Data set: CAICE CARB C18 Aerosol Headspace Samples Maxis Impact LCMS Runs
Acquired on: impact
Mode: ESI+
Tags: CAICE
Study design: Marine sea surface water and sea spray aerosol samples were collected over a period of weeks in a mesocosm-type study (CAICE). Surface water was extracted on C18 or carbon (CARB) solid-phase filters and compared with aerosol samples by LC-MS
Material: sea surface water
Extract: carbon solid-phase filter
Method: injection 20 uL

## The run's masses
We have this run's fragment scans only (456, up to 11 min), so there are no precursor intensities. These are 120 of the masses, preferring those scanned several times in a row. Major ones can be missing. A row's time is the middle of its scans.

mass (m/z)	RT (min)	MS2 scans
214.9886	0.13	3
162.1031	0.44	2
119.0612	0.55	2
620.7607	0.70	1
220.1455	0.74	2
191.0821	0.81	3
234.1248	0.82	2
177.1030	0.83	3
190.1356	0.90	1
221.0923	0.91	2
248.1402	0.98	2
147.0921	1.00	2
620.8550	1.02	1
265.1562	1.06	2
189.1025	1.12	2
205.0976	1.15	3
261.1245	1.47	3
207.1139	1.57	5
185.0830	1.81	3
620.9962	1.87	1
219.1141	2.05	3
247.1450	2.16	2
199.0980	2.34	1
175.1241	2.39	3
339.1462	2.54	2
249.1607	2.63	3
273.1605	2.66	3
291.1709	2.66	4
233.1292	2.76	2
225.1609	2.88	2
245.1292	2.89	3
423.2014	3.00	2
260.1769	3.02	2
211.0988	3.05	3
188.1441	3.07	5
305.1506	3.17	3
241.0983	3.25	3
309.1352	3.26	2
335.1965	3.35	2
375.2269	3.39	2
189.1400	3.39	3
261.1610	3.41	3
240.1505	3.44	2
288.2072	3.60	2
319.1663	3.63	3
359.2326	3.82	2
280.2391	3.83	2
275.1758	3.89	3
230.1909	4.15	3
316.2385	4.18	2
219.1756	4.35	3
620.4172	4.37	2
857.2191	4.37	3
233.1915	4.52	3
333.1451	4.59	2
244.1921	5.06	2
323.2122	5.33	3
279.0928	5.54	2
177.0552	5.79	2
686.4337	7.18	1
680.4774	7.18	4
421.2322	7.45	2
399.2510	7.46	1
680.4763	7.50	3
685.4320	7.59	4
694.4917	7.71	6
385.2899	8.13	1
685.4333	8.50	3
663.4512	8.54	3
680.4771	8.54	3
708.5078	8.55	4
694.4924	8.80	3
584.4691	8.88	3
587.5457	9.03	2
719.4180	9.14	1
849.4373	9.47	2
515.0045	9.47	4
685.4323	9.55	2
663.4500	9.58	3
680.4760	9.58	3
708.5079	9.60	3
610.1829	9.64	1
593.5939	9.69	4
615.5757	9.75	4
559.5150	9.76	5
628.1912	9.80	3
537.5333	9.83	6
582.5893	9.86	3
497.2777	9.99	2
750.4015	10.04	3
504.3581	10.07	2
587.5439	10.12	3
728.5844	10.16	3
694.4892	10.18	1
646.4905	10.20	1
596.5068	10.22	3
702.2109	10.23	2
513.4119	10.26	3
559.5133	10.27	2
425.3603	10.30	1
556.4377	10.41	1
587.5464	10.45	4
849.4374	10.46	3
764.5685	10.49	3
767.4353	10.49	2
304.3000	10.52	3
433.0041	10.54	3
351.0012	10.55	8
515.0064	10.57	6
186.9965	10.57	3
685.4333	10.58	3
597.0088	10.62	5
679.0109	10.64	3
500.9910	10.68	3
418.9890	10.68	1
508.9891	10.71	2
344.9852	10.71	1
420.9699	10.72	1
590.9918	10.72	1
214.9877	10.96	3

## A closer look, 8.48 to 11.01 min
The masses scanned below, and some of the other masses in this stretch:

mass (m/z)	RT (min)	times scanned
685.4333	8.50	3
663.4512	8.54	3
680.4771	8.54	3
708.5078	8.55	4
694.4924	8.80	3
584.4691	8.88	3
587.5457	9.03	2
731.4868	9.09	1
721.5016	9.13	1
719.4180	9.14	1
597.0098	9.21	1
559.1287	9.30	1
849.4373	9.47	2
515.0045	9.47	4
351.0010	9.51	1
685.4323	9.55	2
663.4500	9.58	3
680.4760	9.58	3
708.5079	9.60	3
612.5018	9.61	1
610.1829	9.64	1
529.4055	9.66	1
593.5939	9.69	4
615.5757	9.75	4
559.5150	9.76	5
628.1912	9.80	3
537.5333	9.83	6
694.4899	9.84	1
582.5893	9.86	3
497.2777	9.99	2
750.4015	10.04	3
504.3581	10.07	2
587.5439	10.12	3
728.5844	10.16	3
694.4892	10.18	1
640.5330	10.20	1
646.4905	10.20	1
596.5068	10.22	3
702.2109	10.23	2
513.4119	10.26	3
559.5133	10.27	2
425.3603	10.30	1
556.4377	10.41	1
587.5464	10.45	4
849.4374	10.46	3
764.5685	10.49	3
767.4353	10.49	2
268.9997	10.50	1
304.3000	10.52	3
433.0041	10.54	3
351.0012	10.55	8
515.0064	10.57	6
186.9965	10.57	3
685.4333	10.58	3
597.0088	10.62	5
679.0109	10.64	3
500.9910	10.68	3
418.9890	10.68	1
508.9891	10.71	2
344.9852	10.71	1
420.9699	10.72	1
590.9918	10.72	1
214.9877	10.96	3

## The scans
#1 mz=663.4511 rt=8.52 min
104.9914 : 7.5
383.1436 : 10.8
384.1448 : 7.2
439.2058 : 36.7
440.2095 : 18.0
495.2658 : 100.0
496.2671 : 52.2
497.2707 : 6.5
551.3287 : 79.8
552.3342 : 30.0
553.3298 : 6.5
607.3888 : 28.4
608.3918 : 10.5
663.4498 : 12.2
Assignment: Ion formula C42H64O4P+; adduct and structure open. (p = 0.95). Likely class: Organic phosphoric acids and derivatives.
Peak formulas, by exact mass: m/z 383.1436 C22H24O4P+; m/z 439.2058 C26H32O4P+; m/z 495.2658 C30H40O4P+; m/z 551.3287 C34H48O4P+; m/z 607.3888 C38H56O4P+ (C4H8 lost); m/z 663.4498 precursor

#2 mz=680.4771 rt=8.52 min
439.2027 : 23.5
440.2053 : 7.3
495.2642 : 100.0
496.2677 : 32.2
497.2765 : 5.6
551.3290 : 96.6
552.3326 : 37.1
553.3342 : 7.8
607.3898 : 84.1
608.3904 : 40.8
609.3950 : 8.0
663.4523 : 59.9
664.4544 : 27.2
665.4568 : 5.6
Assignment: Ion formula C42H67NO4P+; adduct and structure open. (p = 0.94). Likely class: Organic phosphoric acids and derivatives.
Peak formulas, by exact mass: m/z 439.2027 C26H32O4P+; m/z 495.2642 C30H40O4P+; m/z 497.2765 C30H42O4P+; m/z 551.3290 C34H48O4P+; m/z 607.3898 C38H56O4P+ (C4H11N lost); m/z 663.4523 C42H64O4P+ (NH3 lost)

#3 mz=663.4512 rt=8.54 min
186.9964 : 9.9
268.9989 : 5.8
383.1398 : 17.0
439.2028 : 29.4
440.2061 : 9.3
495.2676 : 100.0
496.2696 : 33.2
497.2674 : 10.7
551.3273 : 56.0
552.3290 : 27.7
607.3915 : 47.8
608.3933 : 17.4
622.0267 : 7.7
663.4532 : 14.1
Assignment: Neutral formula C42H63O4P ([M+H]+); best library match Tris(2,4-di-tert-butylphenyl)phosphate, SMILES CC(C)(C)c1ccc(OP(=O)(Oc2ccc(C(C)(C)C)cc2C(C)(C)C)Oc2ccc(C(C)(C)C)cc2C(C)(C)C)c(C(C)(C)C)c1.
Peak formulas, by exact mass: m/z 383.1398 C22H24O4P+; m/z 439.2028 C26H32O4P+; m/z 495.2676 C30H40O4P+; m/z 551.3273 C34H48O4P+; m/z 607.3915 C38H56O4P+ (C4H8 lost); m/z 663.4532 precursor

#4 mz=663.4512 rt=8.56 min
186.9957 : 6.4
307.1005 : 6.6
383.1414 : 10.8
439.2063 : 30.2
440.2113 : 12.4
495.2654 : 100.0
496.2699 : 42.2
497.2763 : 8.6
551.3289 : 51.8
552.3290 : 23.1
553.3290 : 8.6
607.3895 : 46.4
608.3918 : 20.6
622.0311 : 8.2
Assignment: Putatively Tris(2,4-di-tert-butylphenyl)phosphate (C42H63O4P, [M+H]+): CC(C)(C)c1ccc(OP(=O)(Oc2ccc(C(C)(C)C)cc2C(C)(C)C)Oc2ccc(C(C)(C)C)cc2C(C)(C)C)c(C(C)(C)C)c1.
Peak formulas, by exact mass: m/z 383.1414 C22H24O4P+; m/z 439.2063 C26H32O4P+; m/z 495.2654 C30H40O4P+; m/z 497.2763 C30H42O4P+; m/z 551.3289 C34H48O4P+; m/z 607.3895 C38H56O4P+ (C4H8 lost)

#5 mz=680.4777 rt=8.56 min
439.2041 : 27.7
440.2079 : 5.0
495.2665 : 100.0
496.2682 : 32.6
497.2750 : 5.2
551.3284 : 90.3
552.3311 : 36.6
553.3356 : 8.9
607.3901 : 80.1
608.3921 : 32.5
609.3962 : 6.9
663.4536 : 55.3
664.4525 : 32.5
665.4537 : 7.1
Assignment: Comes out with scan 3, and together they fit one molecule, C42H63O4P, as [M+H]+ there and [M+NH4]+ here. So this ion is probably C42H67NO4P+.
Peak formulas, by exact mass: m/z 439.2041 C26H32O4P+; m/z 495.2665 C30H40O4P+; m/z 551.3284 C34H48O4P+; m/z 607.3901 C38H56O4P+ (C4H11N lost); m/z 663.4536 C42H64O4P+ (NH3 lost); m/z 664.4525 C41H63NO4P+ (CH4 lost)

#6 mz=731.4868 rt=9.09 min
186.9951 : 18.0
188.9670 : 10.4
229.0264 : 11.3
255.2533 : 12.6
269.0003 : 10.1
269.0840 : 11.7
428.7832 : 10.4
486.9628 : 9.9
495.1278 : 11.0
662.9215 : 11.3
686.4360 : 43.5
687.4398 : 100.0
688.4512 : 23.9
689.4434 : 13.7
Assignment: Precursor loses C3H6 to 689.4434, C2H7N to 686.4360. No confident formula. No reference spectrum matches.

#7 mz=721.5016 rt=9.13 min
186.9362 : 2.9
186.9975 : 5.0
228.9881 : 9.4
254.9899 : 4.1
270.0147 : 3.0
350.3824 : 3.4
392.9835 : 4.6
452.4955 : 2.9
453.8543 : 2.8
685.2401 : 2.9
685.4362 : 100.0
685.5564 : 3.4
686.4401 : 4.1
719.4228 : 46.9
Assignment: Tentative composition C44H70N2O4P+. Another ion of the same compound would help confirm this. Some main peaks are unassigned, so the spectrum may be mixed.

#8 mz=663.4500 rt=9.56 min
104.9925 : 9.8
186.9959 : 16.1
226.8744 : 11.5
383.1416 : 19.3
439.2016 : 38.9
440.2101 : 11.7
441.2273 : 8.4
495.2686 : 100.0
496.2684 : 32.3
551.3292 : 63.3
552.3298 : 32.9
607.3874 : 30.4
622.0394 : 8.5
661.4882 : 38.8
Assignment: Formula C42H63O4P, ion [M+H]+. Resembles Tris(2,4-di-tert-butylphenyl)phosphate (CC(C)(C)c1ccc(OP(=O)(Oc2ccc(C(C)(C)C)cc2C(C)(C)C)Oc2ccc(C(C)(C)C)cc2C(C)(C)C)c(C(C)(C)C)c1) but not peak for peak; possibly an isomer. Compound class: Organic acids and derivatives / Organic phosphoric acids and derivatives.
Peak formulas, by exact mass: m/z 383.1416 C22H24O4P+; m/z 439.2016 C26H32O4P+; m/z 495.2686 C30H40O4P+; m/z 551.3292 C34H48O4P+; m/z 607.3874 C38H56O4P+ (C4H8 lost)

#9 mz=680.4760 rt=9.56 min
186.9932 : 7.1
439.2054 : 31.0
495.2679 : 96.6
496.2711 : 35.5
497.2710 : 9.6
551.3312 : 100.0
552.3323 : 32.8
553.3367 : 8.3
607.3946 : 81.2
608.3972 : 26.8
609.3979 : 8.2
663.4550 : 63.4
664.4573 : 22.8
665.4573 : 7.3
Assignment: Comes out with scan 8, and the two masses fit one molecule, C42H63O4P, as [M+H]+ there and [M+NH4]+ here. Likely Tris(2,4-di-tert-butylphenyl)phosphate, CC(C)(C)c1ccc(OP(=O)(Oc2ccc(C(C)(C)C)cc2C(C)(C)C)Oc2ccc(C(C)(C)C)cc2C(C)(C)C)c(C(C)(C)C)c1 or a close isomer (C42H63O4P, [M+NH4]+). (p = 0.84).
Chance of each structure for C42H63O4P [M+NH4]+: Tris(2,4-di-tert-butylphenyl)phosphate, CC(C)(C)c1ccc(OP(=O)(Oc2ccc(C(C)(C)C)cc2C(C)(C)C)Oc2ccc(C(C)(C)C)cc2C(C)(C)C)c(C(C)(C)C)c1: 0.41; other: 0.59
Peak formulas, by exact mass: m/z 439.2054 C26H32O4P+; m/z 495.2679 C30H40O4P+; m/z 551.3312 C34H48O4P+; m/z 607.3946 C38H56O4P+ (C4H11N lost); m/z 663.4550 C42H64O4P+ (NH3 lost)

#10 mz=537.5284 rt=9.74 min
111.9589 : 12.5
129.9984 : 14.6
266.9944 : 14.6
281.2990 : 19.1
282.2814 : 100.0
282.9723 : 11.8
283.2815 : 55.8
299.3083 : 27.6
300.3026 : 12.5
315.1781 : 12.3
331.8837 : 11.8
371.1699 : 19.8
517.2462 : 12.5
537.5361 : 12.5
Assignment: Tentative composition C34H69N2O2+. A better scan would help confirm this. Some main peaks are unassigned, so the spectrum may be mixed.

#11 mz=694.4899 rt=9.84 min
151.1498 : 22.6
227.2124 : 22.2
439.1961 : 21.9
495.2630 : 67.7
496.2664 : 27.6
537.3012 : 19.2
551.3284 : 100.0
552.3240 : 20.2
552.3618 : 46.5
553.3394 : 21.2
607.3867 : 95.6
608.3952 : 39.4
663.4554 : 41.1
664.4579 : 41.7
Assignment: Precursor loses CH5N to 663.4554. Low-mass fragments fit 151.1498 C11H19+. No confident formula. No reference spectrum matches.

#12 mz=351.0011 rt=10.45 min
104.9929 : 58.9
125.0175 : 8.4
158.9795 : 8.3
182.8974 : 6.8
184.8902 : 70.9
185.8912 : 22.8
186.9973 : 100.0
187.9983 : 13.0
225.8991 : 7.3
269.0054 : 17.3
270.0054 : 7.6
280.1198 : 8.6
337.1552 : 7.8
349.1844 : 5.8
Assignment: Likely salt cluster ion: C8H12O8Na5+. A better scan would help confirm this. (p = 0.95)

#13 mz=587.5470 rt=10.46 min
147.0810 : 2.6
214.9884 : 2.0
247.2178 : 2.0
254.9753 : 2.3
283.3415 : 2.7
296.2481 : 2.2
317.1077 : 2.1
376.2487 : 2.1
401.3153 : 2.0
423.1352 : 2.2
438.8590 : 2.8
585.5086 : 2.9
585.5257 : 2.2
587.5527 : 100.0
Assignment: Ion formula C36H72N2NaO2+; adduct and structure open. Another ion of the same compound would help confirm this.

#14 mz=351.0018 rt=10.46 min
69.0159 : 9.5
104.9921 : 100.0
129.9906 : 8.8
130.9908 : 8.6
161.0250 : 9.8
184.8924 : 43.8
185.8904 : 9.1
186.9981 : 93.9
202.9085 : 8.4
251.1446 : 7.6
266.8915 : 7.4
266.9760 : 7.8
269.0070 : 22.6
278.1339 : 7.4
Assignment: Likely salt cluster ion: C8H12O8Na5+. A better scan would help confirm this. (p = 0.94)

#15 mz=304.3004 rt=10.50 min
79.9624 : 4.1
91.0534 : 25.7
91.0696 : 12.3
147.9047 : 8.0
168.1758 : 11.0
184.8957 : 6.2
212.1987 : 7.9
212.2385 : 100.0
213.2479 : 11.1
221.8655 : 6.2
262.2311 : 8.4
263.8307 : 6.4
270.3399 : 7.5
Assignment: Ranked ion formulas (unconfirmed): C21H38N+, score 0.51. Assuming C21H38N+: assigned product ions: 212.2385 C14H30N+, 168.1758 C11H22N+, 91.0534 C7H7+. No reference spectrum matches.

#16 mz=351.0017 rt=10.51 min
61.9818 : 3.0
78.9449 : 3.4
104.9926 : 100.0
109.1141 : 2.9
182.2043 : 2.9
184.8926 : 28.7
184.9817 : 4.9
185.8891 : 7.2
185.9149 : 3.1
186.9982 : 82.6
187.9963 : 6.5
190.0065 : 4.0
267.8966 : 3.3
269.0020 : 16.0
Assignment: Likely salt cluster ion: C8H12O8Na5+. A better scan would help confirm this. (p = 0.95)

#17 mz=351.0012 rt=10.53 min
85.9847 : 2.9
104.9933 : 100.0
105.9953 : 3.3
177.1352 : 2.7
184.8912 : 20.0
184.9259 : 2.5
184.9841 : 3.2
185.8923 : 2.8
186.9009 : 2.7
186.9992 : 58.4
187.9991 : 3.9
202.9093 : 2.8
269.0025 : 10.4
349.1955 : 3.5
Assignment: Likely salt cluster ion: C8H12O8Na5+. A better scan would help confirm this. (p = 0.95)

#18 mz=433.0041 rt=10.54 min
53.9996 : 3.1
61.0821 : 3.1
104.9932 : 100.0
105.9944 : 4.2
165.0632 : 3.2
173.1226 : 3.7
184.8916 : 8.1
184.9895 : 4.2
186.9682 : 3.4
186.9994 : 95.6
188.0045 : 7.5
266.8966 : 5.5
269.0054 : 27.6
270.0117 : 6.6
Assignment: Likely salt cluster ion: C10H15O10Na6+. A better scan would help confirm this. (p = 0.85)

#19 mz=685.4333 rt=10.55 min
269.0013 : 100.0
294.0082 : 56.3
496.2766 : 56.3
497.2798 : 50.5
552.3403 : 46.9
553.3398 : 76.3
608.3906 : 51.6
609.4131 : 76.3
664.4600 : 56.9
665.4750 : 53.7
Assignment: Likely formula C42H63O4P ([M+Na]+, ion C42H63NaO4P+). Another ion of the same compound would help confirm this. (p = 0.75)

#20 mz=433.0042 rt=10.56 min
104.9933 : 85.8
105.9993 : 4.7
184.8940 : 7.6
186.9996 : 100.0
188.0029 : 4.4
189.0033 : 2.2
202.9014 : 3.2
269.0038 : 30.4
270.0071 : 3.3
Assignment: Likely salt cluster ion: C10H15O10Na6+. (p = 0.68)

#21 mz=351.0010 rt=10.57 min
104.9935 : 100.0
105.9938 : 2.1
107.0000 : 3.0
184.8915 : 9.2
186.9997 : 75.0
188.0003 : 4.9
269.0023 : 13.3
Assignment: Likely salt cluster ion: C8H12O8Na5+. (p = 0.97)

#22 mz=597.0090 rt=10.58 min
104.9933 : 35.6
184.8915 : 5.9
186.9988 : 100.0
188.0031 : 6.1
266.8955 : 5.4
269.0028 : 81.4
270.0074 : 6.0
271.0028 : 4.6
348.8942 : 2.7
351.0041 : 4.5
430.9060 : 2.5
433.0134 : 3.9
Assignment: Likely salt cluster ion: C14H21O14Na8+. (p = 0.94)

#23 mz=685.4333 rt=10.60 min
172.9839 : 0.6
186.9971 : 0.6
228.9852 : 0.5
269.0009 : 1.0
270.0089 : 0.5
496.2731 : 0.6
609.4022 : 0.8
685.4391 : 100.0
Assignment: Likely formula C42H63O4P ([M+Na]+, ion C42H63NaO4P+). Another ion of the same compound would help confirm this. (p = 0.75)

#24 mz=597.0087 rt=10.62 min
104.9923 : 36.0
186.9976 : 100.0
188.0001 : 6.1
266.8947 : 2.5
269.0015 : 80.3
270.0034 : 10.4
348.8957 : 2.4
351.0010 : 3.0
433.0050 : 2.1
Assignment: Likely salt cluster ion: C14H21O14Na8+. (p = 0.94)

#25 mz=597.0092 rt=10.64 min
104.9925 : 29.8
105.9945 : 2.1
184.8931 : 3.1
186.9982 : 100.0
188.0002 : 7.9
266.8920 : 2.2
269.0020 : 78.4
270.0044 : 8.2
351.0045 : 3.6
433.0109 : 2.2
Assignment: Likely salt cluster ion: C14H21O14Na8+. (p = 0.94)

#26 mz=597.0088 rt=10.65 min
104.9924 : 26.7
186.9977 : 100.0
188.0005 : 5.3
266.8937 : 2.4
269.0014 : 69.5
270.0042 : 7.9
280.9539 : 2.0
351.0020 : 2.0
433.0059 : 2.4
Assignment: Likely salt cluster ion: C14H21O14Na8+. (p = 0.94)

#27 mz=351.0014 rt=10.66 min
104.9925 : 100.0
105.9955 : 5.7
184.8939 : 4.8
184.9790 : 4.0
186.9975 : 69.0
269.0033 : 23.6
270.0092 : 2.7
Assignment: Likely salt cluster ion: C8H12O8Na5+. (p = 0.88)

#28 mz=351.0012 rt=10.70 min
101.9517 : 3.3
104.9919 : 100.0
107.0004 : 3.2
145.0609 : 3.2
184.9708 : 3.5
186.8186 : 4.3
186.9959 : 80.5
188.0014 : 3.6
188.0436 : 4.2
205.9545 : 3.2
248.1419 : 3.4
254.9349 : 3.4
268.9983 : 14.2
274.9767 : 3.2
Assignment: Likely salt cluster ion: C8H12O8Na5+. (p = 0.97)

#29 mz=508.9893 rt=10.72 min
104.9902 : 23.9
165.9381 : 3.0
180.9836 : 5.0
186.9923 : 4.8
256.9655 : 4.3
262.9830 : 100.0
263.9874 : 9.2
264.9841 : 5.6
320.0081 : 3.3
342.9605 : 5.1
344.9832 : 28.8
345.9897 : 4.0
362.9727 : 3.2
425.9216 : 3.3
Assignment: Reads as inorganic or metal-containing ion. (p = 0.80)

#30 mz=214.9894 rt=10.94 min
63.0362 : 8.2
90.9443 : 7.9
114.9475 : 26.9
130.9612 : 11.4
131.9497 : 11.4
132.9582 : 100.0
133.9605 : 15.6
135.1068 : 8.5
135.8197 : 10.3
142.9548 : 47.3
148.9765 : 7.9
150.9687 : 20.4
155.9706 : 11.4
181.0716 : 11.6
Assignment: Reads as inorganic or metal-containing ion. A better scan would help confirm this. (p = 0.78)

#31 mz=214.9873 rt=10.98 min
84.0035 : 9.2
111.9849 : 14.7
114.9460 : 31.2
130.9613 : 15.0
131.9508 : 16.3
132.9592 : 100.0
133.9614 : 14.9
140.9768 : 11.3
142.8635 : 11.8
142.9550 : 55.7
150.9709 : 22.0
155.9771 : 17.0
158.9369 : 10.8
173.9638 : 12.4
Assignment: Reads as inorganic or metal-containing ion. (p = 0.80)

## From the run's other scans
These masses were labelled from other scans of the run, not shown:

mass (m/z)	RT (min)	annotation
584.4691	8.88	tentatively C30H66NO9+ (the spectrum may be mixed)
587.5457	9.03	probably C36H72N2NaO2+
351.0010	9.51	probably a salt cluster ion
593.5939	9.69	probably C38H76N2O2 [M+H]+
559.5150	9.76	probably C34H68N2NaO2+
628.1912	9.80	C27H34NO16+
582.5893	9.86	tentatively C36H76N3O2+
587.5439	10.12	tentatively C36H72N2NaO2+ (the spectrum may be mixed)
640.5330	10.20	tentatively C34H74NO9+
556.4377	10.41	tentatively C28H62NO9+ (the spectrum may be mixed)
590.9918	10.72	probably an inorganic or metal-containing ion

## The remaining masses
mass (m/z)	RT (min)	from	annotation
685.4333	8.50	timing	probably [M+Na]+ of the molecule that gives 663.4512 (putatively Tris(2,4-di-tert-butylphenyl)phosphate), usually a lab contaminant
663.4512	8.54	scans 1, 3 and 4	putatively Tris(2,4-di-tert-butylphenyl)phosphate, C42H63O4P [M+H]+, usually a lab contaminant
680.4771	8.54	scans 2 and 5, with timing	probably [M+NH4]+ of the molecule that gives 663.4512 (putatively Tris(2,4-di-tert-butylphenyl)phosphate), usually a lab contaminant
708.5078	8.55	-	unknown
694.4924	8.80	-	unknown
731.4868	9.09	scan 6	unknown
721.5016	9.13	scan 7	tentatively C44H70N2O4P+ (the spectrum may be mixed)
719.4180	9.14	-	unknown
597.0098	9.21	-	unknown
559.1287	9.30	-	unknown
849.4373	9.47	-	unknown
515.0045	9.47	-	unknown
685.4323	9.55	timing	probably [M+Na]+ of the molecule that gives 680.4760 (likely Tris(2,4-di-tert-butylphenyl)phosphate or an isomer), usually a lab contaminant
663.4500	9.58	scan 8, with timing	probably [M+H]+ of the molecule that gives 680.4760 (likely Tris(2,4-di-tert-butylphenyl)phosphate or an isomer), usually a lab contaminant
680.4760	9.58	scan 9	likely Tris(2,4-di-tert-butylphenyl)phosphate or an isomer, C42H63O4P [M+NH4]+, usually a lab contaminant
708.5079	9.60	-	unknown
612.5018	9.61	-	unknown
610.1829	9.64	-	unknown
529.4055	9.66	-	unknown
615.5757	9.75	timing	probably [M+Na]+ of the molecule that gives 593.5939 (C38H76N2O2)
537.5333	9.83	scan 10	tentatively C34H69N2O2+ (the spectrum may be mixed)
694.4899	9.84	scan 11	unknown
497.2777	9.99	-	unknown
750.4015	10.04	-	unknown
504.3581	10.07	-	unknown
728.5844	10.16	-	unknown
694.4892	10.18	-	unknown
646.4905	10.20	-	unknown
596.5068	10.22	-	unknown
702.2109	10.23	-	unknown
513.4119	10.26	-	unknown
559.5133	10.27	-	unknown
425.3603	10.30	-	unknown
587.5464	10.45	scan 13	probably C36H72N2NaO2+
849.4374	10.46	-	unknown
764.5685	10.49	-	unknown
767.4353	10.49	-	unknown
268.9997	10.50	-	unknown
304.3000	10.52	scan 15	unknown
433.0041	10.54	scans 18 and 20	probably a salt cluster ion
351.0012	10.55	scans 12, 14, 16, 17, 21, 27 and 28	probably a salt cluster ion
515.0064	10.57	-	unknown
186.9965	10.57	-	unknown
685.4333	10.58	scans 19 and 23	probably C42H63O4P [M+Na]+
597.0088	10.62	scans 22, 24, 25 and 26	probably a salt cluster ion
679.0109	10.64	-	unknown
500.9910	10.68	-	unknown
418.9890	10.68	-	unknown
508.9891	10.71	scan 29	probably an inorganic or metal-containing ion
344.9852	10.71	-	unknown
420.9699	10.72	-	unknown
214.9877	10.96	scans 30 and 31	probably an inorganic or metal-containing ion

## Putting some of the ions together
- At 8.54 min, 3 masses probably come from one molecule, putatively Tris(2,4-di-tert-butylphenyl)phosphate (C42H63O4P), usually a lab contaminant: 663.4512 [M+H]+, 685.4333 [M+Na]+ and 680.4771 [M+NH4]+.
- At 9.58 min, 3 masses probably come from one molecule, likely Tris(2,4-di-tert-butylphenyl)phosphate or an isomer (C42H63O4P), usually a lab contaminant: 680.4760 [M+NH4]+, 663.4500 [M+H]+ and 685.4323 [M+Na]+.
- At 9.69 min, 2 masses probably come from one molecule, C38H76N2O2: 593.5939 [M+H]+ and 615.5757 [M+Na]+.